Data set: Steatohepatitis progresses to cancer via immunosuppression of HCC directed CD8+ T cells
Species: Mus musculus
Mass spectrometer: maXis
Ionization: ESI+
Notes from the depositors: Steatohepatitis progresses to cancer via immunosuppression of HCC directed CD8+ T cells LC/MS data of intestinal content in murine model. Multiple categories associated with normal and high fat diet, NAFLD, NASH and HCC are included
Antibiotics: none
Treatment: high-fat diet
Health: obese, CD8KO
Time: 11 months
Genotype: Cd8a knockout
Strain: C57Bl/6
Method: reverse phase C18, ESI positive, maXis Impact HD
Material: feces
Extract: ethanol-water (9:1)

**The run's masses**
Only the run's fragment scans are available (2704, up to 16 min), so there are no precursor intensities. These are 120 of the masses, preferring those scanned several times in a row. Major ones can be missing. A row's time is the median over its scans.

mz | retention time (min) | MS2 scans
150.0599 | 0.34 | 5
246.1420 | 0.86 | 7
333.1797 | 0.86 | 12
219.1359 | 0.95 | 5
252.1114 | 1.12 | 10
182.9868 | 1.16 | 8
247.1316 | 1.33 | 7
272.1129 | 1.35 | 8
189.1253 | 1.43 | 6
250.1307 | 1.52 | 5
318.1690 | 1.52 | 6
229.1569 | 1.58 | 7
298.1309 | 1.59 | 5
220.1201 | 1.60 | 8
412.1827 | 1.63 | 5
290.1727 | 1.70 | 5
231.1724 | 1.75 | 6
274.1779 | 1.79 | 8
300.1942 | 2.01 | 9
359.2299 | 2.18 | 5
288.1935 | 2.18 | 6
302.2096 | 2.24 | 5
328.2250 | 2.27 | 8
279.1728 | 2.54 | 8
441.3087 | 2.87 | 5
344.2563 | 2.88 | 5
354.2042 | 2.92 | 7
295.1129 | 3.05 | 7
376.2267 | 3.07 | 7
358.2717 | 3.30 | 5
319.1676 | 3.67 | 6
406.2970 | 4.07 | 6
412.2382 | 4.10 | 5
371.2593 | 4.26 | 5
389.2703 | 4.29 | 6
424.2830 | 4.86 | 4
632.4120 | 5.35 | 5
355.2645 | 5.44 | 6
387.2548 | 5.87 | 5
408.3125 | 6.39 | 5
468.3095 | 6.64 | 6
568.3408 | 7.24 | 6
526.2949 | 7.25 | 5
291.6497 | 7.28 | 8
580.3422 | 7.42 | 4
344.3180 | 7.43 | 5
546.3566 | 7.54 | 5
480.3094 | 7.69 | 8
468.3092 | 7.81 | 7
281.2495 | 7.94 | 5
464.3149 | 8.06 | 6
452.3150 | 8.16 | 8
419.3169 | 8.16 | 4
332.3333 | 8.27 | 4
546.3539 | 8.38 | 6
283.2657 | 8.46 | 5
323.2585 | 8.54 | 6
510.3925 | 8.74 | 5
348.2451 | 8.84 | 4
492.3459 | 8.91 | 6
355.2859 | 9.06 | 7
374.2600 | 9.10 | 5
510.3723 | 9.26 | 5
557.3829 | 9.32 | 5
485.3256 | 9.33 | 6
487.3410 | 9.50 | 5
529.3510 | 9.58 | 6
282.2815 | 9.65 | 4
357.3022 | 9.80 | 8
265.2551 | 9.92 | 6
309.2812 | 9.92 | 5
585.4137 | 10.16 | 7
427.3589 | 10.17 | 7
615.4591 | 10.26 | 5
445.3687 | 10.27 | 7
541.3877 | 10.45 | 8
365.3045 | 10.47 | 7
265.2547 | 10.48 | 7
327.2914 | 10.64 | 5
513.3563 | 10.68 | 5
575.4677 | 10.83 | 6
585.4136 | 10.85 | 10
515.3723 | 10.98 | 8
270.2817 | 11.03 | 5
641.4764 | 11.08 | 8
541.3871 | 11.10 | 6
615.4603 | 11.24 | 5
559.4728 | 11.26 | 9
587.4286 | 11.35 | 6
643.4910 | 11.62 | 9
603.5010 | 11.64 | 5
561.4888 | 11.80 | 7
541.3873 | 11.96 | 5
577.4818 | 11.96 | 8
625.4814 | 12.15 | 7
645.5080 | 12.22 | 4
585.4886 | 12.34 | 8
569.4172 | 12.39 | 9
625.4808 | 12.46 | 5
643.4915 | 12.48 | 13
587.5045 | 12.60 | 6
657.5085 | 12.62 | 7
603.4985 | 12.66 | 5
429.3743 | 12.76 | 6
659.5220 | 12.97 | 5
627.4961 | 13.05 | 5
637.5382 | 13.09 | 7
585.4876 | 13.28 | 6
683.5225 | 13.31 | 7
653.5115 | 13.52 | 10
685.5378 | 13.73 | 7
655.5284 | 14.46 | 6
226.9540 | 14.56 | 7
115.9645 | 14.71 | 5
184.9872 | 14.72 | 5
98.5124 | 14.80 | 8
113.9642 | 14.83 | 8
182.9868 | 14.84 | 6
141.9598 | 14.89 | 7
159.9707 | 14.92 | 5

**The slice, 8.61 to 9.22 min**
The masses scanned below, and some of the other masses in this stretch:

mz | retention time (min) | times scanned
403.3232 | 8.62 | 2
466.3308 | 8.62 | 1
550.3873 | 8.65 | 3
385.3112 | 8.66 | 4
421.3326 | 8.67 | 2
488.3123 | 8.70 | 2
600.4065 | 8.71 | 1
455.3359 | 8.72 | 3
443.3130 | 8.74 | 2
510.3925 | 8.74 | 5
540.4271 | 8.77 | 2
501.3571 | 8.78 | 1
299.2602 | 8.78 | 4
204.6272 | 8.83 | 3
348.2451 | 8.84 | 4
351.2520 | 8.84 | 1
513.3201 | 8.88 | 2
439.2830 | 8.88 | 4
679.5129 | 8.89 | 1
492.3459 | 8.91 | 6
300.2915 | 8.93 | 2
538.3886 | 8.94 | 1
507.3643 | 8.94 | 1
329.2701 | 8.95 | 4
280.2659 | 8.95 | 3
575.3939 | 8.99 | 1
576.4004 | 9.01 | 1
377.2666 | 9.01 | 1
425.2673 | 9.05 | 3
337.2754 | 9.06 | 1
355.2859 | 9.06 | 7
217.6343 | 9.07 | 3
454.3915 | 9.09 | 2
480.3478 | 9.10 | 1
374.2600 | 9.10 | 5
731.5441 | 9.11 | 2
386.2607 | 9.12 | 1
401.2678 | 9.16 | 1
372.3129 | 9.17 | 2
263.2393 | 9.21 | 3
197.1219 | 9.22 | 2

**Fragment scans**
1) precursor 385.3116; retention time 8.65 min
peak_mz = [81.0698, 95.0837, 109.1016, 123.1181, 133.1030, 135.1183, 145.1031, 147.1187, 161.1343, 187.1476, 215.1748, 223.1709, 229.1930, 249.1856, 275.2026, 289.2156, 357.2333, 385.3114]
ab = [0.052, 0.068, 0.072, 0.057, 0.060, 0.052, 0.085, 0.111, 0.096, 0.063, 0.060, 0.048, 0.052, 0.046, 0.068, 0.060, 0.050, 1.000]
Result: The ion is C26H41O2+. Class: Steroids and steroid derivatives.
Structure candidates for C26H44O4 [M+H-2H2O]+, most likely first: CCOC(=O)CCC(C)C1CCC2C3CCC4CC(O)CCC4(C)C3CC(O)C12C, p=8%; CCOC(=O)CCC(C)C1CCC2C3CC(O)C4CC(O)CCC4(C)C3CCC12C, p=4%; other, p=88%
Assigned peaks: 385.3114 C26H41O2+ (precursor); 289.2156 C19H29O2+ (C7H12 lost); 275.2026 C18H27O2+; 249.1856 C16H25O2+; 223.1709 C14H23O2+; 187.1476 C14H19+; 161.1343 C12H17+; 147.1187 C11H15+; 145.1031 C11H13+; 135.1183 C10H15+; 133.1030 C10H13+; 123.1181 C9H15+; 109.1016 C8H13+; 81.0698 C6H9+

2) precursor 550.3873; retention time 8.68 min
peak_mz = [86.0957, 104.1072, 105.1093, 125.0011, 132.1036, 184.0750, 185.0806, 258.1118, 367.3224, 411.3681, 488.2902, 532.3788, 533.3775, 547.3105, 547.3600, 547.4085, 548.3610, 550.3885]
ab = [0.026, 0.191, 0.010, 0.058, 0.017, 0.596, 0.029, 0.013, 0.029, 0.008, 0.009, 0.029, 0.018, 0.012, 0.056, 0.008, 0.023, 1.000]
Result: Level 3: LPC 20:1 | C28H56NO7P | [M+H]+.
Assigned peaks: 550.3885 C28H57NO7P+ (precursor); 532.3788 C28H55NO6P+ (H2O lost); 367.3224 C23H43O3+; 184.0750 C5H15NO4P+; 125.0011 C2H6O4P+; 104.1072 C5H14NO+; 86.0957 C5H12N+

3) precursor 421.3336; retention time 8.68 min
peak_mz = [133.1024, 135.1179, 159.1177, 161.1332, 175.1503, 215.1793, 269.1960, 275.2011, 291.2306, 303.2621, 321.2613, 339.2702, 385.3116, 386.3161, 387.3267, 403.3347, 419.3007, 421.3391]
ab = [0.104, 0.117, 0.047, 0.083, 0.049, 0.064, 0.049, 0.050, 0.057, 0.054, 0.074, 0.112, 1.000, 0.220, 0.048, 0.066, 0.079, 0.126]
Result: The ion is C26H45O4+. Class: Steroids and steroid derivatives.
Assigned peaks: 385.3116 C26H41O2+ (2 H2O lost); 339.2702 C24H35O+; 321.2613 C24H33+; 275.2011 C18H27O2+; 215.1793 C16H23+; 175.1503 C13H19+; 161.1332 C12H17+; 159.1177 C12H15+; 135.1179 C10H15+; 133.1024 C10H13+

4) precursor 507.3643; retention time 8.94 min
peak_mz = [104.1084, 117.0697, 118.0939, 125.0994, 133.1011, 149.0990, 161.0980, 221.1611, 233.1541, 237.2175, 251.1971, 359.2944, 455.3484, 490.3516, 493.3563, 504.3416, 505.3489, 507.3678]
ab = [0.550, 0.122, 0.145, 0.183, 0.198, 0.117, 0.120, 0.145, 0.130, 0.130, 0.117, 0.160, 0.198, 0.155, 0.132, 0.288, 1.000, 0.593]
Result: Ion formula probably C30H51O6+. A better scan would help confirm this.

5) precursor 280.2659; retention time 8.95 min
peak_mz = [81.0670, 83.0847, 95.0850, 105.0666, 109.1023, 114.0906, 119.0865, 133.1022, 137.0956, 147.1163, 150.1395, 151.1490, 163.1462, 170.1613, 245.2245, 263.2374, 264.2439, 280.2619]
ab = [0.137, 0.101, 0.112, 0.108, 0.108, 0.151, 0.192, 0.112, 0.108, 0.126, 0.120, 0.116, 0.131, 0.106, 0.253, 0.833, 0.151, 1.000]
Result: By mass alone: 151.1490 C11H19+, 109.1023 C8H13+. No confident formula. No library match.

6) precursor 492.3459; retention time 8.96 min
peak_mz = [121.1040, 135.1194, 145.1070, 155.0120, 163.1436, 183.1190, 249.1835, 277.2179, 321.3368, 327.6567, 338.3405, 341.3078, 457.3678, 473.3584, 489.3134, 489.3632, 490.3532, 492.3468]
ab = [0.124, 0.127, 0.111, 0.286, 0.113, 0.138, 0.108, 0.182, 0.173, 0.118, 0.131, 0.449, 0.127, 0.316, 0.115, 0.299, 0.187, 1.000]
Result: The ion is C25H51NO6P+. A better scan would help confirm this.

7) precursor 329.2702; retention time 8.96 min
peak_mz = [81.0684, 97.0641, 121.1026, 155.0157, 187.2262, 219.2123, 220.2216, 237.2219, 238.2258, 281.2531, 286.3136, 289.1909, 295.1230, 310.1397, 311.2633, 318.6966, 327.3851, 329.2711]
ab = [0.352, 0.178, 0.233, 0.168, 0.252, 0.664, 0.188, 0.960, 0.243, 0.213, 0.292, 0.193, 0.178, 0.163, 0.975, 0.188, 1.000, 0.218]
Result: The ion is C19H37O4+. Some main peaks are unassigned, so the spectrum may be mixed.

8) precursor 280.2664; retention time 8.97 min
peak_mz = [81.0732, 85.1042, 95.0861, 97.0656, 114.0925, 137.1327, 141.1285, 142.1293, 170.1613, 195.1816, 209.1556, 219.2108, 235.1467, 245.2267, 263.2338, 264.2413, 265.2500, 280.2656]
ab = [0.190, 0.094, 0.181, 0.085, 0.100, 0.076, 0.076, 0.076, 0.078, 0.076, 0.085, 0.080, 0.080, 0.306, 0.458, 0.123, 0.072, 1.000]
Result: The ion is C18H34NO+. A better scan would help confirm this.

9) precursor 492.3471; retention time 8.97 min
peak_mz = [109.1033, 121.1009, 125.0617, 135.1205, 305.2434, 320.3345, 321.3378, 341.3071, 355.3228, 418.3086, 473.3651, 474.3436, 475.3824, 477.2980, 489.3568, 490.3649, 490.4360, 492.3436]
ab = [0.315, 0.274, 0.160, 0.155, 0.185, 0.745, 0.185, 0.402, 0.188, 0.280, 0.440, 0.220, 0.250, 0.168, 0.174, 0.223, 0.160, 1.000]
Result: The ion is C25H51NO6P+. A better scan would help confirm this.

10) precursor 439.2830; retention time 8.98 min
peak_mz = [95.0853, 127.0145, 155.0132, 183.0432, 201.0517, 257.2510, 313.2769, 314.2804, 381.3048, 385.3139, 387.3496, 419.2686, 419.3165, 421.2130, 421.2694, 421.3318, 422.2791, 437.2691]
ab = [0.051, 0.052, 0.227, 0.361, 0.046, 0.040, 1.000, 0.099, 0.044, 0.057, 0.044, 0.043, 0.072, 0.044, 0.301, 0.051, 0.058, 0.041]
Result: [M+H]+ of C21H43O7P; a weak lead is CCCCCCCCCCCCCCCC(=O)OCC(O)COP(=O)(O)OCC or something close to it. Class: Glycerophospholipids.
Assigned peaks: 313.2769 C19H37O3+; 257.2510 C16H33O2+; 201.0517 C5H14O6P+; 183.0432 C5H12O5P+; 95.0853 C7H11+

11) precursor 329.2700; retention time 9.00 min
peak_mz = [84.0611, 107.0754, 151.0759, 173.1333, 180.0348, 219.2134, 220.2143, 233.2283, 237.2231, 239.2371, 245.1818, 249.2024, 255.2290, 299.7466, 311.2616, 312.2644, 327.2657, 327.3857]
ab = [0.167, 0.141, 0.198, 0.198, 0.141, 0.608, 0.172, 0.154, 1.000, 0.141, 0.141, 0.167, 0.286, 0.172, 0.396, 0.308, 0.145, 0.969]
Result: The ion is C19H37O4+.

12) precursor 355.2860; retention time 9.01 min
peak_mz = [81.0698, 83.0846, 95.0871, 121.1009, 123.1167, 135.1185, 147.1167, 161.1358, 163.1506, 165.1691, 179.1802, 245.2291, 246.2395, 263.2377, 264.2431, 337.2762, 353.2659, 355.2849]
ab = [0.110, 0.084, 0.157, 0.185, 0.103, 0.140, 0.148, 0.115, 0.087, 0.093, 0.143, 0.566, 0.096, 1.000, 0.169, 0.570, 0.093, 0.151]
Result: Tentative: MG 18:2 (C21H38O4, [M+H]+). Class: monoacylglycerol.
Assigned peaks: 355.2849 C21H39O4+ (precursor); 337.2762 C21H37O3+ (H2O lost); 263.2377 C18H31O+ (C3H8O3 lost); 245.2291 C18H29+; 179.1802 C13H23+; 147.1167 C11H15+; 135.1185 C10H15+; 123.1167 C9H15+; 121.1009 C9H13+; 95.0871 C7H11+; 81.0698 C6H9+

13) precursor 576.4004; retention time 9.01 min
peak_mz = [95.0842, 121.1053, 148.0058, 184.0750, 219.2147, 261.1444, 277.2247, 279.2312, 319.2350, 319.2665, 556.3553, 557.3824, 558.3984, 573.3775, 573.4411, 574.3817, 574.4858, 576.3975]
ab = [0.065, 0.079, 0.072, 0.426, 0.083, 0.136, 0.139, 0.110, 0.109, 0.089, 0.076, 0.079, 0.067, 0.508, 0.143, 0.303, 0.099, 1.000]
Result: No confident formula. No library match.

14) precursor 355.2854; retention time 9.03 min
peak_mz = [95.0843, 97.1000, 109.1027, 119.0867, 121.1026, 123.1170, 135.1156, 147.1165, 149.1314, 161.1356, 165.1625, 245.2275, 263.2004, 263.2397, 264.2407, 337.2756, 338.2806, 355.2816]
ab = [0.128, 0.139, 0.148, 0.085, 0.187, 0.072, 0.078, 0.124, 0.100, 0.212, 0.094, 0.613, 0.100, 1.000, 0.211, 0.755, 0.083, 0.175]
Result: The ion is C21H39O4+. Class: Fatty Acyls.
Assigned peaks: 337.2756 C21H37O3+ (H2O lost); 263.2397 C18H31O+ (C3H8O3 lost); 245.2275 C18H29+; 147.1165 C11H15+; 123.1170 C9H15+; 121.1026 C9H13+; 119.0867 C9H11+; 109.1027 C8H13+

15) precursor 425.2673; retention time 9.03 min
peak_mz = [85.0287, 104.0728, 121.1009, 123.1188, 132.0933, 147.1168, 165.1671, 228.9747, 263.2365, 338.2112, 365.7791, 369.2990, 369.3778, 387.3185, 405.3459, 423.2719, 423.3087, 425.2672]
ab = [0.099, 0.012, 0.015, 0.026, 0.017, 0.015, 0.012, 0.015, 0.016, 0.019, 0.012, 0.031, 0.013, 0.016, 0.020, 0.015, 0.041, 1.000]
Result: Ion formula probably C20H42O7P+. A better scan would help confirm this.

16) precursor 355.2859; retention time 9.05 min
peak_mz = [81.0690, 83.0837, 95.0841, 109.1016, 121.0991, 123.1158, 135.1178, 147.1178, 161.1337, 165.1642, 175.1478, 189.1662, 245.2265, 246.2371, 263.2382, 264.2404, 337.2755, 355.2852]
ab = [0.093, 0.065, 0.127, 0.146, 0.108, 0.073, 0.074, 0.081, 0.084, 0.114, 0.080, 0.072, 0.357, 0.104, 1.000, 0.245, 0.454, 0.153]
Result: C21H38O4, [M+H]+: MG 18:2 or an isomer (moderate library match). (monoacylglycerol).
Assigned peaks: 355.2852 C21H39O4+ (precursor); 337.2755 C21H37O3+ (H2O lost); 263.2382 C18H31O+ (C3H8O3 lost); 245.2265 C18H29+; 189.1662 C14H21+; 175.1478 C13H19+; 165.1642 C12H21+; 161.1337 C12H17+; 147.1178 C11H15+; 135.1178 C10H15+; 109.1016 C8H13+; 81.0690 C6H9+

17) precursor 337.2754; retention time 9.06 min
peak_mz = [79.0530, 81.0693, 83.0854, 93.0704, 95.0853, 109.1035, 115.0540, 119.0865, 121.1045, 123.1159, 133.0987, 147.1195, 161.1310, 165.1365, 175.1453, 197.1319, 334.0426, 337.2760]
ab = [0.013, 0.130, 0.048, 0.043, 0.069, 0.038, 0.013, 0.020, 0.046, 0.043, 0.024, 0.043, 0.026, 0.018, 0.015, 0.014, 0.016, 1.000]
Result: Comes out with scan 12, and the two masses fit one molecule, C21H38O4, as [M+H]+ there and [M+H-H2O]+ here. So this ion is probably C21H37O3+.
Structure candidates for C21H36O3 [M+H]+, most likely first: Pregnanetriol, CC(O)C1(O)CCC2C3CCC4CC(O)CCC4(C)C3CCC21C, p=11%; oxiran-2-ylmethyl (9Z,12Z)-octadeca-9,12-dienoate, CCCCCC=CCC=CCCCCCCCC(=O)OCC1CO1, p=4%; other, p=85%
Assigned peaks: 337.2760 C21H37O3+ (precursor); 119.0865 C9H11+; 115.0540 C9H7+; 95.0853 C7H11+; 93.0704 C7H9+; 83.0854 C6H11+; 81.0693 C6H9+

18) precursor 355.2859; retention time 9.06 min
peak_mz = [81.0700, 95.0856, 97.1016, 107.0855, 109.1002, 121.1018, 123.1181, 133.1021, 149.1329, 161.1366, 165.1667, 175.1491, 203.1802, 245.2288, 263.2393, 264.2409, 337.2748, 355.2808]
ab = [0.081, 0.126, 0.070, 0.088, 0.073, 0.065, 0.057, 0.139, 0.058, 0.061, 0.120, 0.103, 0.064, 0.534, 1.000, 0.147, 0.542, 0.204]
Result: [M+H]+ of MG 18:2, C21H38O4; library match, given at the level the spectrum supports. Class: monoacylglycerol.
Assigned peaks: 337.2748 C21H37O3+ (H2O lost); 263.2393 C18H31O+ (C3H8O3 lost); 245.2288 C18H29+; 175.1491 C13H19+; 149.1329 C11H17+; 133.1021 C10H13+; 123.1181 C9H15+; 121.1018 C9H13+; 107.0855 C8H11+; 97.1016 C7H13+; 95.0856 C7H11+; 81.0700 C6H9+

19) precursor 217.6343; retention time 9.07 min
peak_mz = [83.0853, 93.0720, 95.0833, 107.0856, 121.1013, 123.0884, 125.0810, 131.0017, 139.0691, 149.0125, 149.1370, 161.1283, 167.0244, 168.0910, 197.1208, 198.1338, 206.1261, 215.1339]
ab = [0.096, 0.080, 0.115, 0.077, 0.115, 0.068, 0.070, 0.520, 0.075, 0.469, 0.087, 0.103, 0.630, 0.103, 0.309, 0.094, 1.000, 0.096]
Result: No confident formula. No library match.

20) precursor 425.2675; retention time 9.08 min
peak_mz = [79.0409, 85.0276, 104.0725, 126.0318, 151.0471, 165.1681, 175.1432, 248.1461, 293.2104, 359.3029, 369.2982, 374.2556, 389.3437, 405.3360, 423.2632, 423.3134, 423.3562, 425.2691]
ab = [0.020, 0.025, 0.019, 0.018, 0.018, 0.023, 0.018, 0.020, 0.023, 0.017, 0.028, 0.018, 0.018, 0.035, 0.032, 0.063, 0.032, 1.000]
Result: Ion formula probably C20H42O7P+. A better scan would help confirm this.

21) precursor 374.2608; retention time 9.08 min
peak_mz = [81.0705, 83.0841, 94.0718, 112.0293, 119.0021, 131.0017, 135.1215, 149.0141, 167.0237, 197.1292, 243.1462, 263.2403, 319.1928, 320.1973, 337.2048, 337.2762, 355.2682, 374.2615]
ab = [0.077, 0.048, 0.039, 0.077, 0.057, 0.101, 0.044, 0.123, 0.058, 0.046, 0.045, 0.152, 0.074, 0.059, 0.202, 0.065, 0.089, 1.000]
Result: By mass alone: 81.0705 C6H9+. No confident formula. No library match.

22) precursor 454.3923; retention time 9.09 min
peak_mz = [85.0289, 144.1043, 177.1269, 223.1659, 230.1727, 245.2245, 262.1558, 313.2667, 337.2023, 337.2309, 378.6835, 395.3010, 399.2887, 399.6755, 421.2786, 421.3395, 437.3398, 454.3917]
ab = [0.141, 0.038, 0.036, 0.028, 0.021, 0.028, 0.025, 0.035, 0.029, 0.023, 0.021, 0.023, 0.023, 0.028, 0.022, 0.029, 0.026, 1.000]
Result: The ion is C27H52NO4+. A better scan would help confirm this.

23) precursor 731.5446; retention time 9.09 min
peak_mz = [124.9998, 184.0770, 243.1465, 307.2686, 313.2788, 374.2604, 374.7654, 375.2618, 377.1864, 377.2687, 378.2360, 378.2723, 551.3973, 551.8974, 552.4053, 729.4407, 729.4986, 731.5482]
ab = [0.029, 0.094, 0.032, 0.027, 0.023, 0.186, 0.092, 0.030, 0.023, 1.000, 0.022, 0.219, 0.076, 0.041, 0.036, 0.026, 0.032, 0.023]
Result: Elutes with scan 18, and the two masses fit one molecule, C21H38O4, as [M+H]+ there and [2M+Na]+ here. So this ion is probably C42H76NaO8+.

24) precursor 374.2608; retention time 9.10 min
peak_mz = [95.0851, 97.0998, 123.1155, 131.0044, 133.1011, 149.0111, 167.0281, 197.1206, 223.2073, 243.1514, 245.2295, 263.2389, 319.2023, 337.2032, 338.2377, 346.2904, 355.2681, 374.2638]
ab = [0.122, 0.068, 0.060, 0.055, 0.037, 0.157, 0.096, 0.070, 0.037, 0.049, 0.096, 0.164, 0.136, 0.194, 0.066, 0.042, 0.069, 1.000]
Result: No confident formula. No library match.

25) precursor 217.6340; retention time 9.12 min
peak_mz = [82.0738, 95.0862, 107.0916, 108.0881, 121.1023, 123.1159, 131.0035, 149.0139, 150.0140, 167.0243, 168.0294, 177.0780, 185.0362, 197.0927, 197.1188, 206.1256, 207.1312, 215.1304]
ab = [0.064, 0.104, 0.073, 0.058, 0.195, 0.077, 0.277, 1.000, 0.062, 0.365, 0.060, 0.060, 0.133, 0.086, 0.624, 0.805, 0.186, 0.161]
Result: No confident formula. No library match.

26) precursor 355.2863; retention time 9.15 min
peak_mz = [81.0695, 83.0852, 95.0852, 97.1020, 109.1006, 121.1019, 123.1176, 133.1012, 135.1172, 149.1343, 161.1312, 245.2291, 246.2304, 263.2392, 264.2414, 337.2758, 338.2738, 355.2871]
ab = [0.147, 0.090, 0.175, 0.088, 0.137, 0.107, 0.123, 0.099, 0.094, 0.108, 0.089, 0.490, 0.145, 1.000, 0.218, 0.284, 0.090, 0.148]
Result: MG 18:2, C21H38O4, [M+H]+ (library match). Belongs to monoacylglycerol.
Assigned peaks: 355.2871 C21H39O4+ (precursor); 337.2758 C21H37O3+ (H2O lost); 263.2392 C18H31O+ (C3H8O3 lost); 245.2291 C18H29+; 149.1343 C11H17+; 135.1172 C10H15+; 133.1012 C10H13+; 123.1176 C9H15+; 121.1019 C9H13+; 109.1006 C8H13+; 97.1020 C7H13+; 95.0852 C7H11+; 83.0852 C6H11+; 81.0695 C6H9+

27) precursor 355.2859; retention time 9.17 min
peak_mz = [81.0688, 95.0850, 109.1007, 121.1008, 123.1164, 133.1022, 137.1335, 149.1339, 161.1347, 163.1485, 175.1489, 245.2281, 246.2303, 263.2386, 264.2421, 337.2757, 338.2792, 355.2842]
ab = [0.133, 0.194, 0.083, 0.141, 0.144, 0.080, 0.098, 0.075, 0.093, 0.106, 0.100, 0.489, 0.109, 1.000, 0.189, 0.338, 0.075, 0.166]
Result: Lipid MG 18:2 (C21H38O4, [M+H]+), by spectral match. Belongs to monoacylglycerol.
Assigned peaks: 355.2842 C21H39O4+ (precursor); 337.2757 C21H37O3+ (H2O lost); 263.2386 C18H31O+ (C3H8O3 lost); 245.2281 C18H29+; 175.1489 C13H19+; 163.1485 C12H19+; 161.1347 C12H17+; 149.1339 C11H17+; 137.1335 C10H17+; 133.1022 C10H13+; 123.1164 C9H15+; 121.1008 C9H13+; 109.1007 C8H13+; 95.0850 C7H11+

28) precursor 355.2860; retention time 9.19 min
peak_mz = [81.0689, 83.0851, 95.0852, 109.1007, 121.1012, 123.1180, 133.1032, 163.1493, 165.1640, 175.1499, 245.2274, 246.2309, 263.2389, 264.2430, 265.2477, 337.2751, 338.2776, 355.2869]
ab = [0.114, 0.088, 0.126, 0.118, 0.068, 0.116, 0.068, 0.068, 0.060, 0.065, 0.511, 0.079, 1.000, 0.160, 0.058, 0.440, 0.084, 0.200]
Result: Lipid MG 18:2 (C21H38O4, [M+H]+), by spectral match. Class: monoacylglycerol.
Assigned peaks: 355.2869 C21H39O4+ (precursor); 337.2751 C21H37O3+ (H2O lost); 263.2389 C18H31O+ (C3H8O3 lost); 245.2274 C18H29+; 175.1499 C13H19+; 165.1640 C12H21+; 163.1493 C12H19+; 133.1032 C10H13+; 123.1180 C9H15+; 121.1012 C9H13+; 109.1007 C8H13+; 95.0852 C7H11+; 83.0851 C6H11+

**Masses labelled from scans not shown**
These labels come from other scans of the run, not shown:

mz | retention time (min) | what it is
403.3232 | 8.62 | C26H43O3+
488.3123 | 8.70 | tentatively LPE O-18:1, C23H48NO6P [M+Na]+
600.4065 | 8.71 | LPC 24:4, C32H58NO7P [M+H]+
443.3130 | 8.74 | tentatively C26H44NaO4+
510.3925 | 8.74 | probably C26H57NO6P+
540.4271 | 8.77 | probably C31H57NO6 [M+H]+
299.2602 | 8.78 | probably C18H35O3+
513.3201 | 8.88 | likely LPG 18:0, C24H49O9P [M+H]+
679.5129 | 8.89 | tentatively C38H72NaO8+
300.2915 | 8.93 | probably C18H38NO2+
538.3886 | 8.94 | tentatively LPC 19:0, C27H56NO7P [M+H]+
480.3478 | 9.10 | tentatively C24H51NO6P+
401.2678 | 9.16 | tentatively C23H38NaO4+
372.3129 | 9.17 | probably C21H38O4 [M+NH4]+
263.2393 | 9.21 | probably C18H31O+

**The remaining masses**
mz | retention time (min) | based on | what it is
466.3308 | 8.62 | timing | probably [M+H]+ of the molecule that gives 488.3123 (tentatively LPE O-18:1)
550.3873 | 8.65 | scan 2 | LPC 20:1, C28H56NO7P [M+H]+
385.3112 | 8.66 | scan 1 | C26H41O2+
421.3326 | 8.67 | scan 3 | C26H45O4+
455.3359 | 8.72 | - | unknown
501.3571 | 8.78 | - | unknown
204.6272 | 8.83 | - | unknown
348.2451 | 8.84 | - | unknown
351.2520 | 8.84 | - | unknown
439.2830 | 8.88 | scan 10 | tentatively CCCCCCCCCCCCCCCC(=O)OCC(O)COP(=O)(O)OCC or an isomer, C21H43O7P [M+H]+
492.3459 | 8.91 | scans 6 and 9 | probably C25H51NO6P+
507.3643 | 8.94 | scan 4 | tentatively C30H51O6+
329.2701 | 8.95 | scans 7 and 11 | probably C19H37O4+ (the spectrum may be mixed)
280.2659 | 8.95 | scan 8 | probably C18H34NO+
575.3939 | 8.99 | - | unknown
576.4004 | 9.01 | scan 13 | unknown
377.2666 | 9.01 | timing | probably [M+Na]+ of the molecule that gives 355.2859 (putatively MG 18:2)
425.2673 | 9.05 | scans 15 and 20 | tentatively C20H42O7P+
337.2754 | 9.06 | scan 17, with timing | probably [M+H-H2O]+ of the molecule that gives 355.2859 (putatively MG 18:2)
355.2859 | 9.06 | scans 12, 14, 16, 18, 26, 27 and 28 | putatively MG 18:2, C21H38O4 [M+H]+
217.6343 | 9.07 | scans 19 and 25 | unknown
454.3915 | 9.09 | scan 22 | probably C27H52NO4+
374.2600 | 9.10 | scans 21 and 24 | unknown
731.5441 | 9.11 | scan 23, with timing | probably [2M+Na]+ of the molecule that gives 355.2859 (putatively MG 18:2)
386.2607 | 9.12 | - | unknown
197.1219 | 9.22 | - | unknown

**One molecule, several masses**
- At 8.70 min, 2 masses probably come from one molecule, tentatively LPE O-18:1 (C23H48NO6P): 488.3123 [M+Na]+ and 466.3308 [M+H]+.
- At 9.06 min, 4 masses probably come from one molecule, putatively MG 18:2 (C21H38O4): 355.2859 [M+H]+, 377.2666 [M+Na]+, 337.2754 [M+H-H2O]+ and 731.5441 [2M+Na]+.